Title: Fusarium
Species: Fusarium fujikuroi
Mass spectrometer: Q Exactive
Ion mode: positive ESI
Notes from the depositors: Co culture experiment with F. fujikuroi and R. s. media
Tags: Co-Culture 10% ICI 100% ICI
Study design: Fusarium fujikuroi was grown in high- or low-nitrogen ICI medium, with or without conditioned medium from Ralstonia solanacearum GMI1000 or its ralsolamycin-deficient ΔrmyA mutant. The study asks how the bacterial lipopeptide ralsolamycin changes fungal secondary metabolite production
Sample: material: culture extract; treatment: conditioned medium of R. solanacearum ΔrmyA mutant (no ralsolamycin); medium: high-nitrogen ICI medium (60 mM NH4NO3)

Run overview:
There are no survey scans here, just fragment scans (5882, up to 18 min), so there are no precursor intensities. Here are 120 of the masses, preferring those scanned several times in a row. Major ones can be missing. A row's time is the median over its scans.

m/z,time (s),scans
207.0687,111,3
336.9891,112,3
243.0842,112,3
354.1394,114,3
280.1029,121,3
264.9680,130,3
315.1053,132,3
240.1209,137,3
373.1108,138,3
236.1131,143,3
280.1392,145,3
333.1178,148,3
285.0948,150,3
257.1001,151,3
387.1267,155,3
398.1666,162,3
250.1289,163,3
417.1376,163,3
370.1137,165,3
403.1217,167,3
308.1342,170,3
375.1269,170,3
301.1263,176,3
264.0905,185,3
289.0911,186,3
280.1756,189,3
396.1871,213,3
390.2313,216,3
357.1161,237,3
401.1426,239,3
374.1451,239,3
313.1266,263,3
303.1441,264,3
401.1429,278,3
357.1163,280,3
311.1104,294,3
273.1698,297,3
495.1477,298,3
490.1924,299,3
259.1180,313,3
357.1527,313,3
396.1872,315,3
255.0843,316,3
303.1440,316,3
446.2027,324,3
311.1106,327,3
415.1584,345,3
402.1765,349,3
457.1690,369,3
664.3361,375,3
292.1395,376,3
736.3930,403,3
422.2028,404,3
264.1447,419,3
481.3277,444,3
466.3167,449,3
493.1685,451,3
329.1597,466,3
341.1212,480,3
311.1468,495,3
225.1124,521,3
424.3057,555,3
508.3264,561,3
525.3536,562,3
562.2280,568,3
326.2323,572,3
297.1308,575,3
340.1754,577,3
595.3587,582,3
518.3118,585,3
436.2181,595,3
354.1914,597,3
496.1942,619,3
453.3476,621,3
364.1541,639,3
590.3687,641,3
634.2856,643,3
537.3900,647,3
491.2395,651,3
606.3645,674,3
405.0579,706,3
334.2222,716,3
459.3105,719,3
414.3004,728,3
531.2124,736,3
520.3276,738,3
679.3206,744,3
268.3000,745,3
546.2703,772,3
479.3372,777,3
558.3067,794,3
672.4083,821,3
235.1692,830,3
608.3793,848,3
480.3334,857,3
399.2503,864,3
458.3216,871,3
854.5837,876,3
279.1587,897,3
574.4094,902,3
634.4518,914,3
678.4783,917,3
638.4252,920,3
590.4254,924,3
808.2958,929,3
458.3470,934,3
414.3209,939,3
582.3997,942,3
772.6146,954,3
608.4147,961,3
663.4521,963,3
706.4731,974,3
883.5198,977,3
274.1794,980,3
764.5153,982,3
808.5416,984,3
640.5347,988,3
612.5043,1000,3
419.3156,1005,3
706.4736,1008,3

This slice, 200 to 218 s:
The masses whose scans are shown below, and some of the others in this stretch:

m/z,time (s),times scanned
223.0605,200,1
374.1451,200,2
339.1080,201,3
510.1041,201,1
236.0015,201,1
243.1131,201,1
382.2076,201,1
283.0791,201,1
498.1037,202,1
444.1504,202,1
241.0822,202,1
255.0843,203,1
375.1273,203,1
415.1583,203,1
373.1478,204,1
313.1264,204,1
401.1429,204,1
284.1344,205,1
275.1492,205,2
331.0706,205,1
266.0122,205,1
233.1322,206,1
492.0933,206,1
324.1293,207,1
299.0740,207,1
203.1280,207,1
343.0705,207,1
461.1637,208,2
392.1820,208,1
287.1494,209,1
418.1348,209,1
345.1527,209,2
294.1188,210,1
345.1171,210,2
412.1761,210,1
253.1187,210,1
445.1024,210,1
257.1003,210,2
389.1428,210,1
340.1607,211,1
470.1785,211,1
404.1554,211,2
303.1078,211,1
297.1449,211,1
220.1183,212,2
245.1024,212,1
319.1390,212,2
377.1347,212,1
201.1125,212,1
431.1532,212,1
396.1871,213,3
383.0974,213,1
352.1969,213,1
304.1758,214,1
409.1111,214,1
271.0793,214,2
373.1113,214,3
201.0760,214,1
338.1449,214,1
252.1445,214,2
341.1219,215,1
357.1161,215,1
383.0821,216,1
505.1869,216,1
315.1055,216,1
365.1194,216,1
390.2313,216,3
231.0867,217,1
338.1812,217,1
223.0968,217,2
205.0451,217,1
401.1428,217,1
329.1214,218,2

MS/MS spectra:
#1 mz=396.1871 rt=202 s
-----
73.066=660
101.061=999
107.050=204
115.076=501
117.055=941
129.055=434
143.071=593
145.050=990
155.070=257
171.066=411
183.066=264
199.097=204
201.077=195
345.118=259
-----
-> Fragments with one fitting formula: 117.055 C5H9O3+, 107.050 C7H7O+, 101.061 C5H9O2+, 73.066 C4H9O+.

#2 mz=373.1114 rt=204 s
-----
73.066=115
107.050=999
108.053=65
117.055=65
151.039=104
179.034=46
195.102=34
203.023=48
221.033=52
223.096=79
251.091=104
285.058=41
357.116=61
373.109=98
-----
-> Fragments with one fitting formula: 117.055 C5H9O3+, 73.066 C4H9O+.

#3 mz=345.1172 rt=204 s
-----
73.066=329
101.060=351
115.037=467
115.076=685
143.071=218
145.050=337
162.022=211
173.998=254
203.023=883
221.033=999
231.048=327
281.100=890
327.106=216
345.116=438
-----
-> Fragments with one fitting formula: 101.060 C5H9O2+, 73.066 C4H9O+.

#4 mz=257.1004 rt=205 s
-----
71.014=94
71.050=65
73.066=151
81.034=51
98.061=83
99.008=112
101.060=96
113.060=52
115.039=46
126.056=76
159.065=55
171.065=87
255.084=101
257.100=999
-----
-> Fragments with one fitting formula: 115.039 C5H7O3+, 101.060 C5H9O2+, 98.061 C5H8NO+, 81.034 C5H5O+, 73.066 C4H9O+, 71.050 C4H7O+, 71.014 C3H3O2+.

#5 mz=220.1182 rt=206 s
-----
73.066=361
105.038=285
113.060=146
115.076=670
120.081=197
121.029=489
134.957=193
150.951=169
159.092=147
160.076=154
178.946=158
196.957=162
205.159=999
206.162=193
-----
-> Ion formula probably C9H18NO5+. The call may need more than this one scan.

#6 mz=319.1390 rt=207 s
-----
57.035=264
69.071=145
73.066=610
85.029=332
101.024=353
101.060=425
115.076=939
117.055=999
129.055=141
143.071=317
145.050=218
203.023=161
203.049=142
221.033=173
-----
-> Candidate ion formulas, none certain: C14H23O8+, score 0.86. Top candidate: [M+H]+ of C14H22O8. Assuming C14H23O8+: assigned product ions: 145.050 C6H9O4+, 129.055 C6H9O3+, 117.055 C5H9O3+, 115.076 C6H11O2+, 101.060 C5H9O2+, 101.024 C4H5O3+, 85.029 C4H5O2+, 73.066 C4H9O+, 69.071 C5H9+, 57.035 C3H5O+.

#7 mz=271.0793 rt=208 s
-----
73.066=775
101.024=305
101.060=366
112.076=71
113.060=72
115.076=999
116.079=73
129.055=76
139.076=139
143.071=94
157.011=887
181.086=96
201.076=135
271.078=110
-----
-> Fragments with one fitting formula: 101.060 C5H9O2+, 101.024 C4H5O3+, 73.066 C4H9O+. Candidate ion formulas, none certain: C10H16NaO7+, score 0.32.

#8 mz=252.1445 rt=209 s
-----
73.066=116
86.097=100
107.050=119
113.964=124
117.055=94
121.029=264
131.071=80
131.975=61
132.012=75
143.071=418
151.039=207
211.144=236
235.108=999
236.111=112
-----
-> Ion formula probably C10H22NO6+. The call may need more than this one scan. Much of the strong signal is not assigned to this ion.

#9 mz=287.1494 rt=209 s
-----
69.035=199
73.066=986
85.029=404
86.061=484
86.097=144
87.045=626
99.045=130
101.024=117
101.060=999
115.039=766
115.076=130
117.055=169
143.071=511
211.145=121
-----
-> Fragments with one fitting formula: 117.055 C5H9O3+, 115.039 C5H7O3+, 101.060 C5H9O2+, 101.024 C4H5O3+, 99.045 C5H7O2+, 87.045 C4H7O2+, 86.097 C5H12N+, 86.061 C4H8NO+, 85.029 C4H5O2+, 73.066 C4H9O+, 69.035 C4H5O+.

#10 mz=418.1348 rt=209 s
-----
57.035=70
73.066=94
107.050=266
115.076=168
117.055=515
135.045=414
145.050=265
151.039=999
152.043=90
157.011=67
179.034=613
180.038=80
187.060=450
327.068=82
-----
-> Fragments with one fitting formula: 117.055 C5H9O3+, 73.066 C4H9O+, 57.035 C3H5O+. Candidate ion formulas, none certain: C21H21N3NaO5+, score 0.09.

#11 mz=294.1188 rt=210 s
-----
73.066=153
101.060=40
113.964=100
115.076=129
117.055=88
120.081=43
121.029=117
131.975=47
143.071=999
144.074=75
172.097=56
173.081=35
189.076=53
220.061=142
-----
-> Ion formula probably C11H20NO8+. The call may need more than this one scan.
Peak formulas, by exact mass: 73.066 = C4H9O+; 101.060 = C5H9O2+ (loss of C6H11NO6); 115.076 = C6H11O2+ (loss of C5H9NO6); 117.055 = C5H9O3+ (loss of C6H11NO5); 120.081 = C8H10N+; 121.029 = C7H5O2+; 172.097 = C8H14NO3+ (loss of C3H6O5); 189.076 = C8H13O5+ (loss of C3H7NO3)

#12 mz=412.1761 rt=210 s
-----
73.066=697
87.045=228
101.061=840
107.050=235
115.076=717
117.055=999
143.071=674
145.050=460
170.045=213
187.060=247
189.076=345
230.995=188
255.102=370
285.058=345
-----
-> Fragments with one fitting formula: 117.055 C5H9O3+, 101.061 C5H9O2+, 87.045 C4H7O2+, 73.066 C4H9O+.

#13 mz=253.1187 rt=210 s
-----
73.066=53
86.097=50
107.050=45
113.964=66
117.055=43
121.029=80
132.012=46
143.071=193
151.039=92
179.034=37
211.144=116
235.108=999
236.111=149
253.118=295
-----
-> Ion C12H17N2O4+; neutral C12H16N2O4, RDBE 6; structure open.
Peak formulas, by exact mass: 73.066 = C4H9O+ (loss of C8H8N2O3); 86.097 = C5H12N+ (loss of C7H5NO4); 107.050 = C7H7O+ (loss of C5H10N2O3); 117.055 = C5H9O3+ (loss of C7H8N2O); 121.029 = C7H5O2+ (loss of C5H12N2O2); 151.039 = C8H7O3+ (loss of C4H10N2O); 235.108 = C12H15N2O3+ (loss of H2O); 253.118 = C12H17N2O4+ precursor

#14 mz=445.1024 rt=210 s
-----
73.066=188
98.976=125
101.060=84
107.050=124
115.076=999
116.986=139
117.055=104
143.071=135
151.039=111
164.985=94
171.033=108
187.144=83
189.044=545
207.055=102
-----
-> Fragments with one fitting formula: 117.055 C5H9O3+, 101.060 C5H9O2+, 73.066 C4H9O+. Candidate ion formulas, none certain: C16H21N4O9S+, score 0.23.

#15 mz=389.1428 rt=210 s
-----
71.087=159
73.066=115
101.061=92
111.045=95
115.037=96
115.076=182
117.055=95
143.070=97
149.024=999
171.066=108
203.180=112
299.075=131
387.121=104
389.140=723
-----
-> Fragments with one fitting formula: 117.055 C5H9O3+, 101.061 C5H9O2+, 73.066 C4H9O+, 71.087 C5H11+. Candidate ion formulas, none certain: C15H26NaO10+, score 0.40.

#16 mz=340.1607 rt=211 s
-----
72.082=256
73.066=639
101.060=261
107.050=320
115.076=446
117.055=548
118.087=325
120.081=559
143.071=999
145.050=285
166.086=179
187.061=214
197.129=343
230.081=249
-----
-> Fragments with one fitting formula: 120.081 C8H10N+, 118.087 C5H12NO2+, 117.055 C5H9O3+, 73.066 C4H9O+, 72.082 C4H10N+. Candidate ion formulas, none certain: C13H26NO9+, score 0.48.

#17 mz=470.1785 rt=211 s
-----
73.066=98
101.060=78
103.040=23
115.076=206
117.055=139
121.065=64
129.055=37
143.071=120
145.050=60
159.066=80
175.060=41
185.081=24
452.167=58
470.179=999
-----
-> Candidate ion formulas, none certain: C18H33NO11P+, score 0.57; C23H29NNaO8+, score 0.36. Assuming C18H33NO11P+: peaks explained: 452.167 C18H31NO10P+, 185.081 C9H13O4+, 175.060 C7H11O5+, 159.066 C7H11O4+, 145.050 C6H9O4+, 129.055 C6H9O3+, 121.065 C8H9O+, 117.055 C5H9O3+, 115.076 C6H11O2+, 103.040 C4H7O3+, 101.060 C5H9O2+, 73.066 C4H9O+.

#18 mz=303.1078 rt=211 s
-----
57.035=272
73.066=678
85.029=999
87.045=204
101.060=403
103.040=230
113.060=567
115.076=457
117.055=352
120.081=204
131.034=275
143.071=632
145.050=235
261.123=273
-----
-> Fragments with one fitting formula: 120.081 C8H10N+, 117.055 C5H9O3+, 103.040 C4H7O3+, 101.060 C5H9O2+, 87.045 C4H7O2+, 85.029 C4H5O2+, 73.066 C4H9O+, 57.035 C3H5O+.

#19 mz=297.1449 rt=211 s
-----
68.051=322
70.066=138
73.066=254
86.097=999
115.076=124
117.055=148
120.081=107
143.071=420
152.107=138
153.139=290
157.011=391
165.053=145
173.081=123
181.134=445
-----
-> Fragments with one fitting formula: 153.139 C9H17N2+, 120.081 C8H10N+, 117.055 C5H9O3+, 86.097 C5H12N+, 73.066 C4H9O+, 70.066 C4H8N+, 68.051 C4H6N+. Candidate ion formulas, none certain: C14H21N2O5+, score 0.35.

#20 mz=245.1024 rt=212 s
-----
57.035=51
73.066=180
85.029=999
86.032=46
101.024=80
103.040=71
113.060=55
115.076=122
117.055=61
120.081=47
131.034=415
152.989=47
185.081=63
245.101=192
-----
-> Ion formula probably C11H17O6+. Another ion of the same compound would help confirm this.
Peak formulas, by exact mass: 57.035 = C3H5O+ (loss of C8H12O5); 73.066 = C4H9O+ (loss of C7H8O5); 85.029 = C4H5O2+ (loss of C7H12O4); 101.024 = C4H5O3+ (loss of C7H12O3); 103.040 = C4H7O3+ (loss of C7H10O3); 113.060 = C6H9O2+ (loss of C5H8O4); 115.076 = C6H11O2+ (loss of C5H6O4); 117.055 = C5H9O3+ (loss of C6H8O3); 131.034 = C5H7O4+ (loss of C6H10O2); 185.081 = C9H13O4+ (loss of C2H4O2); 245.101 = C11H17O6+ precursor

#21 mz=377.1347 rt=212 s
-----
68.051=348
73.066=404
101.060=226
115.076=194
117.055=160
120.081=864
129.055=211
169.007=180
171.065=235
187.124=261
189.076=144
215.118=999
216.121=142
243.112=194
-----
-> Fragments with one fitting formula: 120.081 C8H10N+, 117.055 C5H9O3+, 101.060 C5H9O2+, 73.066 C4H9O+, 68.051 C4H6N+. Candidate ion formulas, none certain: C18H21N2O7+, score 0.50.

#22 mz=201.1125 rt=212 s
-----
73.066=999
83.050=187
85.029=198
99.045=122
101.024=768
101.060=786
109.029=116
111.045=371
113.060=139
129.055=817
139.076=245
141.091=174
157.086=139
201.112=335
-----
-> The ion is C10H17O4+.
Peak formulas, by exact mass: 73.066 = C4H9O+ (loss of C6H8O3); 83.050 = C5H7O+ (loss of C5H10O3); 85.029 = C4H5O2+ (loss of C6H12O2); 99.045 = C5H7O2+ (loss of C5H10O2); 101.024 = C4H5O3+ (loss of C6H12O); 101.060 = C5H9O2+ (loss of C5H8O2); 109.029 = C6H5O2+; 111.045 = C6H7O2+ (loss of C4H10O2); 113.060 = C6H9O2+ (loss of C4H8O2); 129.055 = C6H9O3+ (loss of C4H8O); 139.076 = C8H11O2+ (loss of C2H6O2); 141.091 = C8H13O2+ (loss of C2H4O2); 157.086 = C8H13O3+ (loss of C2H4O); 201.112 = C10H17O4+ precursor

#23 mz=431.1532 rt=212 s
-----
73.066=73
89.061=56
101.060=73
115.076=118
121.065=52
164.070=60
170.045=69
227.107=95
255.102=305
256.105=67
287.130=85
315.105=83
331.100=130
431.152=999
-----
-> Fragments with one fitting formula: 101.060 C5H9O2+, 89.061 C4H9O2+, 73.066 C4H9O+.

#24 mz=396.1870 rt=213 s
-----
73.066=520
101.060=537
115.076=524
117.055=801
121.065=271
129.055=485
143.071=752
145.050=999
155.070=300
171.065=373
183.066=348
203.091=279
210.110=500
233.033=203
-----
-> Fragments with one fitting formula: 117.055 C5H9O3+, 73.066 C4H9O+.

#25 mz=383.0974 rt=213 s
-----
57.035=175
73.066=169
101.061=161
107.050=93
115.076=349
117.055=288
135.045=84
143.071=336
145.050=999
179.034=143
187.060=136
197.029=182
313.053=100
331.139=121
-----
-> Ion formula probably C17H19O10+.
Peak formulas, by exact mass: 57.035 = C3H5O+; 73.066 = C4H9O+; 101.061 = C5H9O2+; 107.050 = C7H7O+; 115.076 = C6H11O2+; 117.055 = C5H9O3+; 135.045 = C8H7O2+; 145.050 = C6H9O4+; 179.034 = C9H7O4+; 187.060 = C8H11O5+ (loss of C9H8O5); 197.029 = C5H9O8+ (loss of C12H10O2)

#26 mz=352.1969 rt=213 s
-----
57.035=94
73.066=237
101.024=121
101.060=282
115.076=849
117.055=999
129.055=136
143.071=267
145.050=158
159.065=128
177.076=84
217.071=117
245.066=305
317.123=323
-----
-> Fragments with one fitting formula: 117.055 C5H9O3+, 101.060 C5H9O2+, 101.024 C4H5O3+, 73.066 C4H9O+, 57.035 C3H5O+.

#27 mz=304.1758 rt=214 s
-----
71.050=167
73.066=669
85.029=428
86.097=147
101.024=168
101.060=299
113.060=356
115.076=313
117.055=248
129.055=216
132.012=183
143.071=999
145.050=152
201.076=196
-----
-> The ion is C14H26NO6+.
Peak formulas, by exact mass: 71.050 = C4H7O+; 73.066 = C4H9O+; 85.029 = C4H5O2+; 101.024 = C4H5O3+; 101.060 = C5H9O2+; 113.060 = C6H9O2+ (loss of C8H17NO4); 115.076 = C6H11O2+ (loss of C8H15NO4); 117.055 = C5H9O3+ (loss of C9H17NO3); 129.055 = C6H9O3+ (loss of C8H17NO3); 145.050 = C6H9O4+ (loss of C8H17NO2); 201.076 = C9H13O5+ (loss of C5H13NO)

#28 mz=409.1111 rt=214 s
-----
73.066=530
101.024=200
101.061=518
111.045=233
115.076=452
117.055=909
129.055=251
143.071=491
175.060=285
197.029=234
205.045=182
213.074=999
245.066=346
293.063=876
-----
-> Fragments with one fitting formula: 117.055 C5H9O3+, 101.061 C5H9O2+, 101.024 C4H5O3+, 73.066 C4H9O+.

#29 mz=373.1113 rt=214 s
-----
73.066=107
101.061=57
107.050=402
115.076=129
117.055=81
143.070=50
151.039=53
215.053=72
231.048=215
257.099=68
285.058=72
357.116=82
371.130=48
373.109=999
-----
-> Fragments with one fitting formula: 117.055 C5H9O3+, 101.061 C5H9O2+, 73.066 C4H9O+. Candidate ion formulas, none certain: C14H22NaO10+, score 0.46; C20H21O5S+, score 0.38.

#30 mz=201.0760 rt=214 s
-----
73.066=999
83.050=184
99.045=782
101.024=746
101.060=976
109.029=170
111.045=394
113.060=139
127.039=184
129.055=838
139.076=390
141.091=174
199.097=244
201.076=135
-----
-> Ion formula probably C9H13O5+.
Peak formulas, by exact mass: 73.066 = C4H9O+ (loss of C5H4O4); 83.050 = C5H7O+ (loss of C4H6O4); 99.045 = C5H7O2+ (loss of C4H6O3); 101.024 = C4H5O3+ (loss of C5H8O2); 101.060 = C5H9O2+ (loss of C4H4O3); 109.029 = C6H5O2+ (loss of C3H8O3); 111.045 = C6H7O2+ (loss of C3H6O3); 113.060 = C6H9O2+ (loss of C3H4O3); 127.039 = C6H7O3+ (loss of C3H6O2); 129.055 = C6H9O3+ (loss of C3H4O2); 139.076 = C8H11O2+ (loss of CH2O3); 201.076 = C9H13O5+ precursor

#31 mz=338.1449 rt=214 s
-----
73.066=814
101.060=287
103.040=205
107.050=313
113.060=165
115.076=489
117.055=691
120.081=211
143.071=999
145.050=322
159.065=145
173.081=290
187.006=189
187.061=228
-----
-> Candidate ion formulas, none certain: C13H24NO9+, score 0.72. Assuming C13H24NO9+: assigned ions: 187.061 C8H11O5+, 173.081 C8H13O4+, 159.065 C7H11O4+, 145.050 C6H9O4+, 117.055 C5H9O3+, 115.076 C6H11O2+, 113.060 C6H9O2+, 107.050 C7H7O+, 103.040 C4H7O3+, 101.060 C5H9O2+, 73.066 C4H9O+.

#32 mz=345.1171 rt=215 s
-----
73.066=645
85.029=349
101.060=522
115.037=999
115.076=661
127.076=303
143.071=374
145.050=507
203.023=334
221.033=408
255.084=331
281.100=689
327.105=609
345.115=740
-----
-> Fragments with one fitting formula: 101.060 C5H9O2+, 85.029 C4H5O2+, 73.066 C4H9O+. Candidate ion formulas, none certain: C14H18N4NaO5+, score 0.10.

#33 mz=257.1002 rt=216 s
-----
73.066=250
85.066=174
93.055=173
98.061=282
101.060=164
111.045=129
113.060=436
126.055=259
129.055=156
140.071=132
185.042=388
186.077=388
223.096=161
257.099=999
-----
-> Fragments with one fitting formula: 101.060 C5H9O2+, 98.061 C5H8NO+, 93.055 C3H9O3+, 85.066 C5H9O+, 73.066 C4H9O+.

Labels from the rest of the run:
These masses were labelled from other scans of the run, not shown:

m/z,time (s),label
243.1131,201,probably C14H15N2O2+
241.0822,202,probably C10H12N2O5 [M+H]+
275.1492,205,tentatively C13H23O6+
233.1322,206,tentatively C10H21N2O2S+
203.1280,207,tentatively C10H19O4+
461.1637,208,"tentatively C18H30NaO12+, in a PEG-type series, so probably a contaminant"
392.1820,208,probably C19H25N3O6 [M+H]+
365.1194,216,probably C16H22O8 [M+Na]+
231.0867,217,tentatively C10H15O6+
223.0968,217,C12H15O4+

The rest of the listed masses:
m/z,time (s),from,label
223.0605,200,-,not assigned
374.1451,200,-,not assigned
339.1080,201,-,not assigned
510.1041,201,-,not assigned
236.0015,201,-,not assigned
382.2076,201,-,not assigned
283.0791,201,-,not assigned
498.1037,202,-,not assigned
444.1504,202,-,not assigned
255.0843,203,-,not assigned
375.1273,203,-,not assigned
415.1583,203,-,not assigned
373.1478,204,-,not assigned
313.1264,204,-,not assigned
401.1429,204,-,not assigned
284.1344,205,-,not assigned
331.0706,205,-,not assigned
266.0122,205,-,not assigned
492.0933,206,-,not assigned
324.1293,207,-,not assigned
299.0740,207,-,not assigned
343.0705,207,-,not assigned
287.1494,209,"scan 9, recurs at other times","not assigned (perhaps background, or a peak's tail)"
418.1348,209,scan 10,not assigned
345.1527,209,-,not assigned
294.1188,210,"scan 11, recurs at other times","tentatively C11H20NO8+ (perhaps background, or a peak's tail)"
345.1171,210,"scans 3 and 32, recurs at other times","not assigned (perhaps background, or a peak's tail)"
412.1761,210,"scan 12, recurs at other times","not assigned (perhaps background, or a peak's tail)"
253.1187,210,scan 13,C12H17N2O4+
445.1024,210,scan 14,not assigned
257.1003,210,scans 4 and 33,not assigned
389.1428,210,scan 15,not assigned
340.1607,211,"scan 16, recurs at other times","not assigned (perhaps background, or a peak's tail)"
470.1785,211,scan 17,not assigned
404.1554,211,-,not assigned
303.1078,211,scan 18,not assigned
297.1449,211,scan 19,not assigned
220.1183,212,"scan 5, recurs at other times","tentatively C9H18NO5+ (perhaps background, or a peak's tail)"
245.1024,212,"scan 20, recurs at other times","tentatively C11H17O6+ (perhaps background, or a peak's tail)"
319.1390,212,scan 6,not assigned
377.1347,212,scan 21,not assigned
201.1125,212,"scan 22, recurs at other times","C10H17O4+ (perhaps background, or a peak's tail)"
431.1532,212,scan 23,not assigned
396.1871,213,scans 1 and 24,not assigned
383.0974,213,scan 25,tentatively C17H19O10+
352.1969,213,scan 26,not assigned
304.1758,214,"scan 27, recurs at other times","C14H26NO6+ (perhaps background, or a peak's tail)"
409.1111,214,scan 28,not assigned
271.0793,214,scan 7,not assigned
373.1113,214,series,"likely a PEG-type polymer or detergent, one of a series 44.026 Da apart in neutral mass"
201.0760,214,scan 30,tentatively C9H13O5+
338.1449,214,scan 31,not assigned
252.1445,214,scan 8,tentatively C10H22NO6+ (the spectrum may be mixed)
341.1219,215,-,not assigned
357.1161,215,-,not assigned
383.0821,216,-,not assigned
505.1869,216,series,"likely a PEG-type polymer or detergent, one of a series 44.026 Da apart in neutral mass"
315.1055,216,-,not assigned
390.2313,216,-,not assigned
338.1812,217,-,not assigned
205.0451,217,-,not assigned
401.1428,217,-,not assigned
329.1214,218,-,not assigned